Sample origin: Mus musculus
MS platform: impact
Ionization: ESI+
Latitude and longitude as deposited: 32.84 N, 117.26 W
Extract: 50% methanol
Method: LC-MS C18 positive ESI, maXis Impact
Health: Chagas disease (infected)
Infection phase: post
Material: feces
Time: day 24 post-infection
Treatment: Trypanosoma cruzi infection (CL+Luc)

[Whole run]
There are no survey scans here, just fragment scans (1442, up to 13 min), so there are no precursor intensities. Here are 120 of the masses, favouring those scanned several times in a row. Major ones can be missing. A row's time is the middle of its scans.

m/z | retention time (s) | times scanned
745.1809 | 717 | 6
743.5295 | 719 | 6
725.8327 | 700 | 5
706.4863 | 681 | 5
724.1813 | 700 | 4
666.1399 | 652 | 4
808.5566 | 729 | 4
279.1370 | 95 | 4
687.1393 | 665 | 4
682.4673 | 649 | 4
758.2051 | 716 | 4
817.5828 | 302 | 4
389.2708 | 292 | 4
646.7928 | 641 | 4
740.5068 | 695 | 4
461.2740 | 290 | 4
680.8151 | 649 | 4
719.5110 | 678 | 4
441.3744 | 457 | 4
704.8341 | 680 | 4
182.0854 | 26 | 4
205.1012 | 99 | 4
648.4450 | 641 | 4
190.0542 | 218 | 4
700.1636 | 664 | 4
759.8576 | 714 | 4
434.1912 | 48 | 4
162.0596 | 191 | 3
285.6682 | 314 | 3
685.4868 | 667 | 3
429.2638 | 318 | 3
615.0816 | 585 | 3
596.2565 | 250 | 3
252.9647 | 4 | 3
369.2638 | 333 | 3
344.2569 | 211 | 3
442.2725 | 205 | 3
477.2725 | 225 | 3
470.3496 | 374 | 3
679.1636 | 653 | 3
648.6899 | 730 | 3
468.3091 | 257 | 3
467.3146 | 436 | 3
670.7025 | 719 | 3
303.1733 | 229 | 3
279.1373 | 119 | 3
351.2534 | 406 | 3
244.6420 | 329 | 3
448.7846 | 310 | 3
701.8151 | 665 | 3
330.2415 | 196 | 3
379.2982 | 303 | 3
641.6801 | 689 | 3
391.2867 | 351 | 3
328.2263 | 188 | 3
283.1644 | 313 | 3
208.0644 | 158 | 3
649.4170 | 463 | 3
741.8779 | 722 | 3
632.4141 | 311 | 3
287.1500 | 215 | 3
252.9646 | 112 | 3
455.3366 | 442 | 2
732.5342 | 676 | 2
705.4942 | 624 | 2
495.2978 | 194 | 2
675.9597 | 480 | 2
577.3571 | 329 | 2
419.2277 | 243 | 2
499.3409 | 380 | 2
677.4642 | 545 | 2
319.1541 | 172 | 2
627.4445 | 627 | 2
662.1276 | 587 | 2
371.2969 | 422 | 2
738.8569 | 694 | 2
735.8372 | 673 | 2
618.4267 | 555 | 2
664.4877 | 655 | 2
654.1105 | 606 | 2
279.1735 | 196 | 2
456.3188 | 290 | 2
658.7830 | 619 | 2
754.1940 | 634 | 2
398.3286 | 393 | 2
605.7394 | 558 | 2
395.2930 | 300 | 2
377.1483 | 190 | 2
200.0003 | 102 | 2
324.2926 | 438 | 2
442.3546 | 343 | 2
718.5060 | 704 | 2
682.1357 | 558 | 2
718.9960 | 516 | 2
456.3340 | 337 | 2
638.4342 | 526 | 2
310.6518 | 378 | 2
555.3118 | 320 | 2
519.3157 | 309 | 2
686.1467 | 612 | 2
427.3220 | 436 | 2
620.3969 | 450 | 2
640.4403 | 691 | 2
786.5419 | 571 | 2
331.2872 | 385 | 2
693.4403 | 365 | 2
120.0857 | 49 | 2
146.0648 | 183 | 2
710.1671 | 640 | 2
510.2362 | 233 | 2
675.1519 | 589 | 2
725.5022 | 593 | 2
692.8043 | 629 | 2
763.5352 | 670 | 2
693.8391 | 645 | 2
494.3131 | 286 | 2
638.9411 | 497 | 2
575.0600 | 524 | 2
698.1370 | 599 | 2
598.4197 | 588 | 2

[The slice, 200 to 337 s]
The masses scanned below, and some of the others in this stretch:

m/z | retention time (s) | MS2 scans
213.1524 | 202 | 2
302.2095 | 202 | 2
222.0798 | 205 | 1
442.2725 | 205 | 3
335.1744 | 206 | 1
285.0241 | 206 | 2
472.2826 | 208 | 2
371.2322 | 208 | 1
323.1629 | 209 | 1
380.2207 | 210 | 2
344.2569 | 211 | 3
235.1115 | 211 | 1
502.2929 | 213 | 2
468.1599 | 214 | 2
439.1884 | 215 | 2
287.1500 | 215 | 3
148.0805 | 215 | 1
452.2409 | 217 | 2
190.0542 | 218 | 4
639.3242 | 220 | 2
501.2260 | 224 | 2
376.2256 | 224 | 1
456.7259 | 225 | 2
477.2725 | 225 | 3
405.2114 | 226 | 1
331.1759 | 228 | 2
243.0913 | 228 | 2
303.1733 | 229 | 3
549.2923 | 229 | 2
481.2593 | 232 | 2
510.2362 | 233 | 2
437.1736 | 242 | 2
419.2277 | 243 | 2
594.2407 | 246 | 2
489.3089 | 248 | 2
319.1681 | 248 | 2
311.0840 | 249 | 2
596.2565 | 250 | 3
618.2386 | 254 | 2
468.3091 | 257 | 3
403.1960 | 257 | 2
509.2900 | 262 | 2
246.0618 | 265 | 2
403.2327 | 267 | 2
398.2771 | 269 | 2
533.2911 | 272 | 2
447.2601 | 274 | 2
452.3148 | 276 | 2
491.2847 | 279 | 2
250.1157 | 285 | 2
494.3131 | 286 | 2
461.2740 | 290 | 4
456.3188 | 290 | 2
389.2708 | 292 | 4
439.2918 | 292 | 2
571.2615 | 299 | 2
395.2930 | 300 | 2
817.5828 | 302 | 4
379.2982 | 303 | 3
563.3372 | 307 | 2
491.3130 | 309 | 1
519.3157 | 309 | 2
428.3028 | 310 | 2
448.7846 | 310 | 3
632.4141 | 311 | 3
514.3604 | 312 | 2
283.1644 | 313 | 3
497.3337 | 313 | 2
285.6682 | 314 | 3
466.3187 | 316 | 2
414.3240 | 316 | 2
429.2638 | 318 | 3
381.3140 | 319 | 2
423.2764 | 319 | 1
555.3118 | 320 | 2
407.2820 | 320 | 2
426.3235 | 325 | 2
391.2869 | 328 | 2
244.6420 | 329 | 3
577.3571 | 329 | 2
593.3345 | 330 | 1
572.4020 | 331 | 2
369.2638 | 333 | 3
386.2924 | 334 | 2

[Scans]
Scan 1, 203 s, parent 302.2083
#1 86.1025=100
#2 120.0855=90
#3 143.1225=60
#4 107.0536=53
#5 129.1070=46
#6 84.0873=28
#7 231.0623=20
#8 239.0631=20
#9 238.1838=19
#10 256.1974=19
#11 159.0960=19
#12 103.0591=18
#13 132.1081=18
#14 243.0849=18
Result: Ion formula probably C14H28N3O4+. A better scan would help confirm this. Much of the strong signal is not assigned to this ion.

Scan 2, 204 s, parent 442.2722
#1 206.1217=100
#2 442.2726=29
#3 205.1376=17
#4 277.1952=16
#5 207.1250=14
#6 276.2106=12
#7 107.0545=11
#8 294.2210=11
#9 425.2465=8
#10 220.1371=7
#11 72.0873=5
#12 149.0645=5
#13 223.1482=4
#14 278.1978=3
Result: Ion formula probably C25H36N3O4+. A better scan would help confirm this. Much of the strong signal is not assigned to this ion.

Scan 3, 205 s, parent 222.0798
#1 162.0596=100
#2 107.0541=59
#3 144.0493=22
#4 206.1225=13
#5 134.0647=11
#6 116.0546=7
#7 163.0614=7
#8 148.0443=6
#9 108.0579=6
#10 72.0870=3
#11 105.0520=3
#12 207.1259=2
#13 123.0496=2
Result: Likely formula C8H15NO4S ([M+H]+, ion C8H16NO4S+).
Assigned peaks: 107.0541 C4H11OS+ | 116.0546 C5H10NS+ | 134.0647 C5H12NOS+ (loss of C3H4O3) | 144.0493 C6H10NOS+ (loss of C2H6O3) | 148.0443 C5H10NO2S+ (loss of C3H6O2) | 162.0596 C6H12NO2S+ (loss of C2H4O2)

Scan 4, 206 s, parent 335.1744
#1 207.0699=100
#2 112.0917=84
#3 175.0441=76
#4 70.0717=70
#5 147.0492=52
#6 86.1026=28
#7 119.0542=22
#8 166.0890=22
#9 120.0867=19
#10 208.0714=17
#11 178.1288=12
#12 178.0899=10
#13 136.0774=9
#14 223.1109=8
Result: Ion formula probably C16H23N4O4+. A better scan would help confirm this. Much of the strong signal is not assigned to this ion.

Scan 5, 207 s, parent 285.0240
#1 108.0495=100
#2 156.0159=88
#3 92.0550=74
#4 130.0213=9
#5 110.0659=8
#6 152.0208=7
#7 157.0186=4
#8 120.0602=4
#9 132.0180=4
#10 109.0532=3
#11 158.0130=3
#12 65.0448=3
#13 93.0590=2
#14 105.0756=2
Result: Likely Sulfachloropyridazine, Nc1ccc(S(=O)(=O)Nc2ccc(Cl)nn2)cc1 (C10H9ClN4O2S, [M+H]+). Much of the strong signal is not assigned to this ion.

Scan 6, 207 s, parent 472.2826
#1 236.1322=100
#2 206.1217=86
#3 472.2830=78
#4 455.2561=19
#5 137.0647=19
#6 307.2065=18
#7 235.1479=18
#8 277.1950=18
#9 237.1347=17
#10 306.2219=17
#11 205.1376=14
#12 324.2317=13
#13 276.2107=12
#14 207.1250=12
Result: Ion formula probably C26H38N3O5+.
Possible structures for C26H37N3O5 [M+H]+ (probability): COc1cc(CCC(=O)NCCCN(CCCCN)C(=O)CCc2ccc(O)cc2)ccc1O (in silico), p=0.07 | COc1cc(CCC(=O)NCCCCNCCCNC(=O)CCc2ccc(O)cc2)ccc1O (in silico), p=0.03 | none of these, p=0.90
Assigned peaks: 235.1479 C18H19+ | 307.2065 C22H27O+ | 455.2561 C26H35N2O5+ (loss of NH3) | 472.2830 C26H38N3O5+ precursor

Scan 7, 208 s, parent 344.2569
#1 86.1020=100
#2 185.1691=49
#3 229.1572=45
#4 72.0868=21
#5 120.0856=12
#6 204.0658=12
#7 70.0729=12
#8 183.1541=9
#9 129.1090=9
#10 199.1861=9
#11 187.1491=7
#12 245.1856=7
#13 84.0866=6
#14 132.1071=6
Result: Likely formula C17H33N3O4 ([M+H]+, ion C17H34N3O4+). Much of the strong signal is not assigned to this ion.

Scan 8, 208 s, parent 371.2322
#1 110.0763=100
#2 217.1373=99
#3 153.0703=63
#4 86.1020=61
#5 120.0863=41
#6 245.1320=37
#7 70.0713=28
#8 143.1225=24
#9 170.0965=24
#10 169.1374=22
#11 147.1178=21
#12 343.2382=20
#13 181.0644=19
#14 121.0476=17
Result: Neutral losses: CO to 343.2382. By mass alone: 147.1178 C11H15+. No formula scored well. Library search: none.

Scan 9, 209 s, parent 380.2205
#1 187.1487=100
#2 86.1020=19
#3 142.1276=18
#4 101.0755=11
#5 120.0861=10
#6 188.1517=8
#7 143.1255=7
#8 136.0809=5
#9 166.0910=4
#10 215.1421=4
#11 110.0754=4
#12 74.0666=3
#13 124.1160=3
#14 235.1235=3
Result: Likely formula C19H29N3O5 ([M+H]+, ion C19H30N3O5+). Likely class: Polypeptides.
Possible structures for C19H29N3O5 [M+H]+ (probability): Thr-Leu-Phe, CC(C)CC(NC(=O)C(N)C(C)O)C(=O)NC(Cc1ccccc1)C(=O)O, p=0.12 | Thr-Ile-Phe, CCC(C)C(NC(=O)C(N)C(C)O)C(=O)NC(Cc1ccccc1)C(=O)O, p=0.11 | none of these, p=0.77
Assigned peaks: 187.1487 C14H19+ | 215.1421 C10H19N2O3+

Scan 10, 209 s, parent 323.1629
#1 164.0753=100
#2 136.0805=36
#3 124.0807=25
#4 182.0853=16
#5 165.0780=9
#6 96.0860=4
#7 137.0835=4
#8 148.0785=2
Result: The ion is C16H23N2O5+. A better scan would help confirm this. Much of the strong signal is not assigned to this ion.

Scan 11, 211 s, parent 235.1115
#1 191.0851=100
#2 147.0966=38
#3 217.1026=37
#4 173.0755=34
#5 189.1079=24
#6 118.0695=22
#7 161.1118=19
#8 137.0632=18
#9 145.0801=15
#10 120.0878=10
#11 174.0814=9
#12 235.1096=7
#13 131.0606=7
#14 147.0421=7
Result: Neutral losses: H2O to 217.1026, C2H2O3 to 161.1118. Candidate ion formulas, none certain: C9H19N2O3S+, score 0.76. The first would be C9H18N2O3S as [M+H]+. Under C9H19N2O3S+: assigned product ions: 217.1026 C9H17N2O2S+, 191.0851 C7H15N2O2S+, 189.1079 C8H17N2OS+, 173.0755 C7H13N2OS+, 161.1118 C7H17N2S+, 147.0966 C6H15N2S+, 145.0801 C6H13N2S+, 137.0632 C5H13O2S+, 131.0606 C8H7N2+, 118.0695 C5H12NS+. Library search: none.

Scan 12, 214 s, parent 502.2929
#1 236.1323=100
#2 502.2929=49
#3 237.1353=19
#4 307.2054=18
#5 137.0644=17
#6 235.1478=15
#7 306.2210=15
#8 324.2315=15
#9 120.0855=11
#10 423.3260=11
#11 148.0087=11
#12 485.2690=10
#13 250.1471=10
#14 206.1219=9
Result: Ion formula probably C27H40N3O6+.
Possible structures for C27H39N3O6 [M+H]+ (probability): COc1cc(CCC(=O)NCCCN(CCCCN)C(=O)CCc2ccc(O)c(OC)c2)ccc1O (in silico), p=0.09 | COc1cc(CCC(=O)NCCCCNCCCNC(=O)CCc2ccc(O)c(OC)c2)ccc1O (in silico), p=0.04 | none of these, p=0.87
Assigned peaks: 250.1471 C14H20NO3+ | 485.2690 C27H37N2O6+ (loss of NH3) | 502.2929 C27H40N3O6+ precursor

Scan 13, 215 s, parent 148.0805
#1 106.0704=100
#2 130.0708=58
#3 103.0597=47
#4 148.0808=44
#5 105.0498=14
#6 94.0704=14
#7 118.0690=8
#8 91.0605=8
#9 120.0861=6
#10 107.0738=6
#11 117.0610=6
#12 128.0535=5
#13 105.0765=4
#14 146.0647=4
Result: Likely formula C6H13NOS ([M+H]+, ion C6H14NOS+). A better scan would help confirm this.
Assigned peaks: 103.0597 C5H11S+ (loss of CH3NO) | 106.0704 C4H12NS+ (loss of C2H2O) | 118.0690 C5H12NS+ (loss of CH2O) | 120.0861 C5H14NS+ (loss of CO) | 130.0708 C6H12NS+ (loss of H2O) | 148.0808 C6H14NOS+ precursor

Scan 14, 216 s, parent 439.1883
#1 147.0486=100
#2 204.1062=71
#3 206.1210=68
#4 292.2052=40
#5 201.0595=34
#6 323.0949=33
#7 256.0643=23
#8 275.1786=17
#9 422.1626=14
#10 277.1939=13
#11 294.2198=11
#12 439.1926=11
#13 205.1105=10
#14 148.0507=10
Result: Ion formula probably C24H27N2O6+. A better scan would help confirm this. Much of the strong signal is not assigned to this ion.

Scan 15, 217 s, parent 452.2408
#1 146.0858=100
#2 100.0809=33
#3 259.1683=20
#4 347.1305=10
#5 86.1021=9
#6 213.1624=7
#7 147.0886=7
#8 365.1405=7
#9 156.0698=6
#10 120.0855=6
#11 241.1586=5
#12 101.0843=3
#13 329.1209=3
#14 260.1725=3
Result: Likely formula C22H33N3O7 ([M+H]+, ion C22H34N3O7+). Likely class: Carboxylic acids and derivatives. A better scan would help confirm this.
Assigned peaks: 213.1624 C11H21N2O2+ | 259.1683 C12H23N2O4+

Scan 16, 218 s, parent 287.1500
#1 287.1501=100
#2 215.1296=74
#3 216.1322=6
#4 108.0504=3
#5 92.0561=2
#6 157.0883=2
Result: Likely formula C12H24O6 ([M+Na]+, ion C12H24NaO6+). A better scan would help confirm this.
Possible structures for C12H24O6 [M+Na]+ (probability): 3-[2-[2-(2-propoxyethoxy)ethoxy]ethoxy]propanoic acid, CCCOCCOCCOCCOCCC(=O)O, p=0.35 | none of these, p=0.65
Assigned peaks: 215.1296 C11H19O4+ | 287.1501 C12H24NaO6+ precursor

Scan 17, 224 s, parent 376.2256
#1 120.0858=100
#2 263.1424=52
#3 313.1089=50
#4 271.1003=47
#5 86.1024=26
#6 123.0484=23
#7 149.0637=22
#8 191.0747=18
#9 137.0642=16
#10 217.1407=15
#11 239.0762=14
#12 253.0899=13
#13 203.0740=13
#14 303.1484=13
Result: Ion formula probably C20H30N3O4+. A better scan would help confirm this. Much of the strong signal is not assigned to this ion.

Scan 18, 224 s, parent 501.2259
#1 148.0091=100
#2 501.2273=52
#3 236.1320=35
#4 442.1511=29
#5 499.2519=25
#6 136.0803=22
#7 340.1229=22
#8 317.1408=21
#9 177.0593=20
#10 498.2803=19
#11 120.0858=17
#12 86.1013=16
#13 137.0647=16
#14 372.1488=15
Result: Neutral losses: C3H9N to 442.1511. No formula scored well. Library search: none.

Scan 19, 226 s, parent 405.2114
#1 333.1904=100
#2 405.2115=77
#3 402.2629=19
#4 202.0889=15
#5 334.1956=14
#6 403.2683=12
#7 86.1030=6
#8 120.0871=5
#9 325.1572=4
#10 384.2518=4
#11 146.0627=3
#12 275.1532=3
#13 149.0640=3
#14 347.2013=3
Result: Likely formula C17H34O9 ([M+Na]+, ion C17H34NaO9+).
Possible structures for C17H34O9 [M+Na]+ (probability): CCOCCOCCOCCOCCOCCOCCOCCC(=O)O, p=0.24 | none of these, p=0.76

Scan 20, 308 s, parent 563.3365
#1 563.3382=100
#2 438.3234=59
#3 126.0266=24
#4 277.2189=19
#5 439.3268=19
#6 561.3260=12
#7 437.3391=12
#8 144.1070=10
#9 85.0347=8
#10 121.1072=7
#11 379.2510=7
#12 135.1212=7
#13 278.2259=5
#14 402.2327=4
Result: Likely formula C27H50N2O8S ([M+H]+, ion C27H51N2O8S+).
Possible structures for C27H50N2O8S [M+H]+ (probability): C[N+](C)(C)CC(CC(=O)[O-])OC(=O)CCCCCCCC=CCCCCCCCC(=O)NCCS(=O)(=O)O (in silico), p=0.18 | none of these, p=0.82
Assigned peaks: 402.2327 C20H36NO5S+ | 437.3391 C25H45N2O4+ | 563.3382 C27H51N2O8S+ precursor

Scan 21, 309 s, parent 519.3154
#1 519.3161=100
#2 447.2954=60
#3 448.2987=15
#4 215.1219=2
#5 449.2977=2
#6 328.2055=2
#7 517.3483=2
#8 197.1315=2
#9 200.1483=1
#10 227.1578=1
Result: Ion formula probably C24H48NaO10+. Another ion of the same compound would help confirm this.

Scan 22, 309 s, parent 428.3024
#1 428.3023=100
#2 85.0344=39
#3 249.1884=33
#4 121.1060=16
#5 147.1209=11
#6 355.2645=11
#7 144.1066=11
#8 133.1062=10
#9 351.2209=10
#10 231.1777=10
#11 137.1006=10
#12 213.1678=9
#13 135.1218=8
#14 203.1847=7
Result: Ion formula probably C23H42NO6+. A better scan would help confirm this.

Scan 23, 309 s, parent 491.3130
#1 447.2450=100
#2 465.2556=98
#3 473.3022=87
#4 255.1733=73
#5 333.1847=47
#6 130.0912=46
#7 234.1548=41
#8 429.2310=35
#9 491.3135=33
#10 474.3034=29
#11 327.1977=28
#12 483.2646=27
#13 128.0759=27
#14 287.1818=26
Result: Ion formula probably C27H43N2O6+. A better scan would help confirm this.

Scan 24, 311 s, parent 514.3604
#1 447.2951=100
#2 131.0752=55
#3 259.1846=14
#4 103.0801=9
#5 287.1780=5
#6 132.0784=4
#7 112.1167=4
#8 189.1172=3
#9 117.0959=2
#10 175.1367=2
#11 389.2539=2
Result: Ion formula probably C24H52NO10+. A better scan would help confirm this.
Assigned peaks: 447.2951 C23H43O8+

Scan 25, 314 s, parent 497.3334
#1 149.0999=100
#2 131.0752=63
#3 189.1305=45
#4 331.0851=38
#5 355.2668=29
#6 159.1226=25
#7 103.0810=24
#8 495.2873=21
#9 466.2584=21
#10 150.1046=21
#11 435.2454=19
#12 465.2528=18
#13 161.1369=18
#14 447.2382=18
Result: Ion formula probably C24H49O10+. Another ion of the same compound would help confirm this. Much of the strong signal is not assigned to this ion.

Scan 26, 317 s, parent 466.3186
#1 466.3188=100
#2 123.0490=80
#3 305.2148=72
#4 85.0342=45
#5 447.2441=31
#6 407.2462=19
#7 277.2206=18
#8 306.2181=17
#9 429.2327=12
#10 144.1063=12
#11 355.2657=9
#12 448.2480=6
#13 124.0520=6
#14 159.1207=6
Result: The ion is C26H44NO6+.

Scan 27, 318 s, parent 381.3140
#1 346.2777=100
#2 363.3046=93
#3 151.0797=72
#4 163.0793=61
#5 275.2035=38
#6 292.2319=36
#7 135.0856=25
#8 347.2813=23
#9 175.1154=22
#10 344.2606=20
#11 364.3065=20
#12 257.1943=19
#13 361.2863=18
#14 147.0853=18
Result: Ion formula probably C22H41N2O3+. A better scan would help confirm this. Much of the strong signal is not assigned to this ion.

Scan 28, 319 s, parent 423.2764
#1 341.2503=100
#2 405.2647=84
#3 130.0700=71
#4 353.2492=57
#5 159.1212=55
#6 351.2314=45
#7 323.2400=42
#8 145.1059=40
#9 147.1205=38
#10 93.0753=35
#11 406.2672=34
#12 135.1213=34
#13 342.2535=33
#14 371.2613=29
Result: Likely formula C24H38O6 ([M+H]+, ion C24H39O6+). Much of the strong signal is not assigned to this ion.

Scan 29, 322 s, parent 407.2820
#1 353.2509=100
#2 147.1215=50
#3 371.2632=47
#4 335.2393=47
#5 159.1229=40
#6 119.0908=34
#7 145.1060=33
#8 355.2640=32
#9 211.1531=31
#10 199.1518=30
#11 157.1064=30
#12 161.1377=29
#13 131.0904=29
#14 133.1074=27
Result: The ion is C24H39O5+. Much of the strong signal is not assigned to this ion.

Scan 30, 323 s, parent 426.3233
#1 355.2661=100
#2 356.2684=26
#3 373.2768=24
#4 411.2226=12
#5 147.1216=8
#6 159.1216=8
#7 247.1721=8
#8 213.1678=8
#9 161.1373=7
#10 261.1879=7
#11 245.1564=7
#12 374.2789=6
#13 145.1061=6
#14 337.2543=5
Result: Tentatively cholic acid, CC(CCC(=O)O)C1CCC2C3C(O)CC4CC(O)CCC4(C)C3CC(O)C12C or a related isomer (C24H40O5, [M+NH4]+). Likely class: Steroids and steroid derivatives. A better scan would help confirm this.
Possible structures for C24H40O5 [M+NH4]+ (probability): cholic acid, CC(CCC(=O)O)C1CCC2C3C(O)CC4CC(O)CCC4(C)C3CC(O)C12C, p=0.09 | 1,3,12-Trihydroxycholan-24-oic acid, CC(CCC(=O)O)C1CCC2C3CCC4CC(O)CC(O)C4(C)C3CC(O)C12C, p=0.05 | CC(CCC(=O)O)C1CC(O)C2C3CCC4CC(O)CCC4(C)C3C(O)CC12C, p=0.03 | none of these, p=0.83
Assigned peaks: 337.2543 C24H33O+ | 355.2661 C24H35O2+ | 373.2768 C24H37O3+ (loss of 2 H2O + NH3)

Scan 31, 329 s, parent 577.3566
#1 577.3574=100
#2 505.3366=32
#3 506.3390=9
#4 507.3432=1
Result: Likely formula C27H54O11 ([M+Na]+, ion C27H54NaO11+). Likely class: Organooxygen compounds. Another ion of the same compound would help confirm this.

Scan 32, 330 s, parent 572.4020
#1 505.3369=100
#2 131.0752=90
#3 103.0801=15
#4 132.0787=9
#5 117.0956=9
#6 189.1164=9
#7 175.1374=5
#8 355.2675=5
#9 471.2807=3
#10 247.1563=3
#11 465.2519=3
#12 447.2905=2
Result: Comes out with scan 31, and the two masses fit one molecule, C27H54O11, as [M+Na]+ there and [M+NH4]+ here. That would make the ion C27H58NO11+.
Assigned peaks: 505.3369 C26H49O9+

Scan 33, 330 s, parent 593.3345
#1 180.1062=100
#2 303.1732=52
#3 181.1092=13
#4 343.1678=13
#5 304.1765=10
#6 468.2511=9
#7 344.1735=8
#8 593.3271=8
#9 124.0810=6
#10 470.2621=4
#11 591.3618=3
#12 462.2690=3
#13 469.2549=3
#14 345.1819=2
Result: Elutes with scan 31, and together they fit one molecule, C27H54O11, as [M+Na]+ there and [M+K]+ here. Without that clue: The ion is C33H45N4O6+.

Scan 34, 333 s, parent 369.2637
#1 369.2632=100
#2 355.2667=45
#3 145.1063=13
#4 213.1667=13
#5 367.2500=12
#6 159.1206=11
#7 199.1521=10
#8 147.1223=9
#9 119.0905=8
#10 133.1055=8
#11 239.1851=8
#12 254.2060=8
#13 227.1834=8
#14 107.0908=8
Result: Ion formula probably C21H37O5+. Another ion of the same compound would help confirm this.

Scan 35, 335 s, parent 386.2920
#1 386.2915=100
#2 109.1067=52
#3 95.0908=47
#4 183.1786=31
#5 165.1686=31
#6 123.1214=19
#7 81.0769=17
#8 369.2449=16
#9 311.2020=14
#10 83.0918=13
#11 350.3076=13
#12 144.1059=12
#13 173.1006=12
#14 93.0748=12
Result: Ion formula probably C21H40NO5+. A better scan would help confirm this. Much of the strong signal is not assigned to this ion.

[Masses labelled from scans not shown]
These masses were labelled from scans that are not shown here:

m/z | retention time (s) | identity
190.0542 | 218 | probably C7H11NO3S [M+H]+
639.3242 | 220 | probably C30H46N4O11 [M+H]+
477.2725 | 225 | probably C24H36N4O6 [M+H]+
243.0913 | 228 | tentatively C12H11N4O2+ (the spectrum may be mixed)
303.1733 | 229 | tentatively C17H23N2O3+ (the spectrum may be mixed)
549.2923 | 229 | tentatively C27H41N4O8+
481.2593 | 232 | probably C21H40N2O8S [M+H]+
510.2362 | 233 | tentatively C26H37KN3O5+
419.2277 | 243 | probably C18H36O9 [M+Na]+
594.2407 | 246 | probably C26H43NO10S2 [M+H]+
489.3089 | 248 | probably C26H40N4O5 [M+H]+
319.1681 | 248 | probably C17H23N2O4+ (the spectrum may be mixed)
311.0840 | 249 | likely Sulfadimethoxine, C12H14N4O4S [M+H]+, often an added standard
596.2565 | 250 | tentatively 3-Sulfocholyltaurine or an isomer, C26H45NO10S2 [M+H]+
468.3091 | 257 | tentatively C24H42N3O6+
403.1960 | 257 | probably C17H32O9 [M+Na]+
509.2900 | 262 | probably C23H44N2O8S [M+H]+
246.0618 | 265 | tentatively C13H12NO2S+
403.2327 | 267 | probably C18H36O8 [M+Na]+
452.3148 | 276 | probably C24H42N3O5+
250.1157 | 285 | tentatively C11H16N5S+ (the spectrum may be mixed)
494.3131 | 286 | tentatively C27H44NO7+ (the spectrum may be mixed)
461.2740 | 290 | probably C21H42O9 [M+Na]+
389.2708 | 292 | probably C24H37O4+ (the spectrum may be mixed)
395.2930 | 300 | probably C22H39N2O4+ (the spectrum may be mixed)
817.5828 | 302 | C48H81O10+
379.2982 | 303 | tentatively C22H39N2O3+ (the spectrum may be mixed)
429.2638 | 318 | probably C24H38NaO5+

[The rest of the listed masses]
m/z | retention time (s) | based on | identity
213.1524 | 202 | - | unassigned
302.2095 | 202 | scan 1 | tentatively C14H28N3O4+ (the spectrum may be mixed)
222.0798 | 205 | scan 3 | probably C8H15NO4S [M+H]+
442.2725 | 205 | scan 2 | tentatively C25H36N3O4+ (the spectrum may be mixed)
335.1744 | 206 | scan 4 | tentatively C16H23N4O4+ (the spectrum may be mixed)
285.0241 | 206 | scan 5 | likely Sulfachloropyridazine, C10H9ClN4O2S [M+H]+ (the spectrum may be mixed), often an added standard
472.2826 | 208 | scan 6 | tentatively C26H38N3O5+
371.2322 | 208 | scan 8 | unassigned
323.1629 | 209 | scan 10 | probably C16H23N2O5+ (the spectrum may be mixed)
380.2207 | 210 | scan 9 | probably C19H29N3O5 [M+H]+
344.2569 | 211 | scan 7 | probably C17H33N3O4 [M+H]+ (the spectrum may be mixed)
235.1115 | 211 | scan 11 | unassigned
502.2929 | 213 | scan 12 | tentatively C27H40N3O6+
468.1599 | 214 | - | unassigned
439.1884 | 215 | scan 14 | tentatively C24H27N2O6+ (the spectrum may be mixed)
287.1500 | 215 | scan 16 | probably C12H24O6 [M+Na]+
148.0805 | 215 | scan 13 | probably C6H13NOS [M+H]+
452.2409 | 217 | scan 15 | probably C22H33N3O7 [M+H]+
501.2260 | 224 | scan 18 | unassigned
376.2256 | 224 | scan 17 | tentatively C20H30N3O4+ (the spectrum may be mixed)
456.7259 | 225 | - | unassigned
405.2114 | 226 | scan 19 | probably C17H34O9 [M+Na]+
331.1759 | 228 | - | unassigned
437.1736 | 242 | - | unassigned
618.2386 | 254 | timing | probably [M+Na]+ of the molecule that gives 596.2565 (tentatively 3-Sulfocholyltaurine or an isomer)
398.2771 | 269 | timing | probably [M+NH4]+ of the molecule that gives 403.2327 (C18H36O8)
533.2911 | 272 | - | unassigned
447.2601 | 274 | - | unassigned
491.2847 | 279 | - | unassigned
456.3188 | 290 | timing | probably [M+NH4]+ of the molecule that gives 461.2740 (C21H42O9)
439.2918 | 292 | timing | probably [M+H]+ of the molecule that gives 461.2740 (C21H42O9)
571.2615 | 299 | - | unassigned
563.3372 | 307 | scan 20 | probably C27H50N2O8S [M+H]+
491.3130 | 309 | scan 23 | tentatively C27H43N2O6+
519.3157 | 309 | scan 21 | tentatively C24H48NaO10+
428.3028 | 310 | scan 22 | tentatively C23H42NO6+
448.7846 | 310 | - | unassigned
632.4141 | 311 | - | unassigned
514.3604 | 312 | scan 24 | tentatively C24H52NO10+
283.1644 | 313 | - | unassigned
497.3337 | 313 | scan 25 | tentatively C24H49O10+ (the spectrum may be mixed)
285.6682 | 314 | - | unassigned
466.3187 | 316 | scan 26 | probably C26H44NO6+
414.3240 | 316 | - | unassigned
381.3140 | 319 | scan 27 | tentatively C22H41N2O3+ (the spectrum may be mixed)
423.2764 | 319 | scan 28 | probably C24H38O6 [M+H]+ (the spectrum may be mixed)
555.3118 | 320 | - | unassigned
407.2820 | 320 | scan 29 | probably C24H39O5+ (the spectrum may be mixed)
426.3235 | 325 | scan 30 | tentatively cholic acid or an isomer, C24H40O5 [M+NH4]+
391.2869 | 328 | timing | probably [M+H-H2O]+ of the molecule that gives 426.3235 (tentatively cholic acid or an isomer)
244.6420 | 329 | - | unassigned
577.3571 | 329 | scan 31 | probably C27H54O11 [M+Na]+
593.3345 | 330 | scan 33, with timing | probably C33H45N4O6+, though it may just be [M+K]+ of the molecule that gives 577.3571 (C27H54O11)
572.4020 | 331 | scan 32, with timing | probably [M+NH4]+ of the molecule that gives 577.3571 (C27H54O11)
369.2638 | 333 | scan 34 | tentatively C21H37O5+
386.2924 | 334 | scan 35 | tentatively C21H40NO5+ (the spectrum may be mixed)

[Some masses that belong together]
- At 250 s, 2 masses probably come from one molecule, tentatively 3-Sulfocholyltaurine or an isomer (C26H45NO10S2): 596.2565 [M+H]+ and 618.2386 [M+Na]+.
- At 267 s, 2 masses probably come from one molecule, C18H36O8: 403.2327 [M+Na]+ and 398.2771 [M+NH4]+.
- At 290 s, 3 masses probably come from one molecule, C21H42O9: 461.2740 [M+Na]+, 439.2918 [M+H]+ and 456.3188 [M+NH4]+.
- At 325 s, 2 masses probably come from one molecule, tentatively cholic acid or an isomer (C24H40O5): 426.3235 [M+NH4]+ and 391.2869 [M+H-H2O]+.
- At 329 s, 2 masses probably come from one molecule, C27H54O11: 577.3571 [M+Na]+ and 572.4020 [M+NH4]+.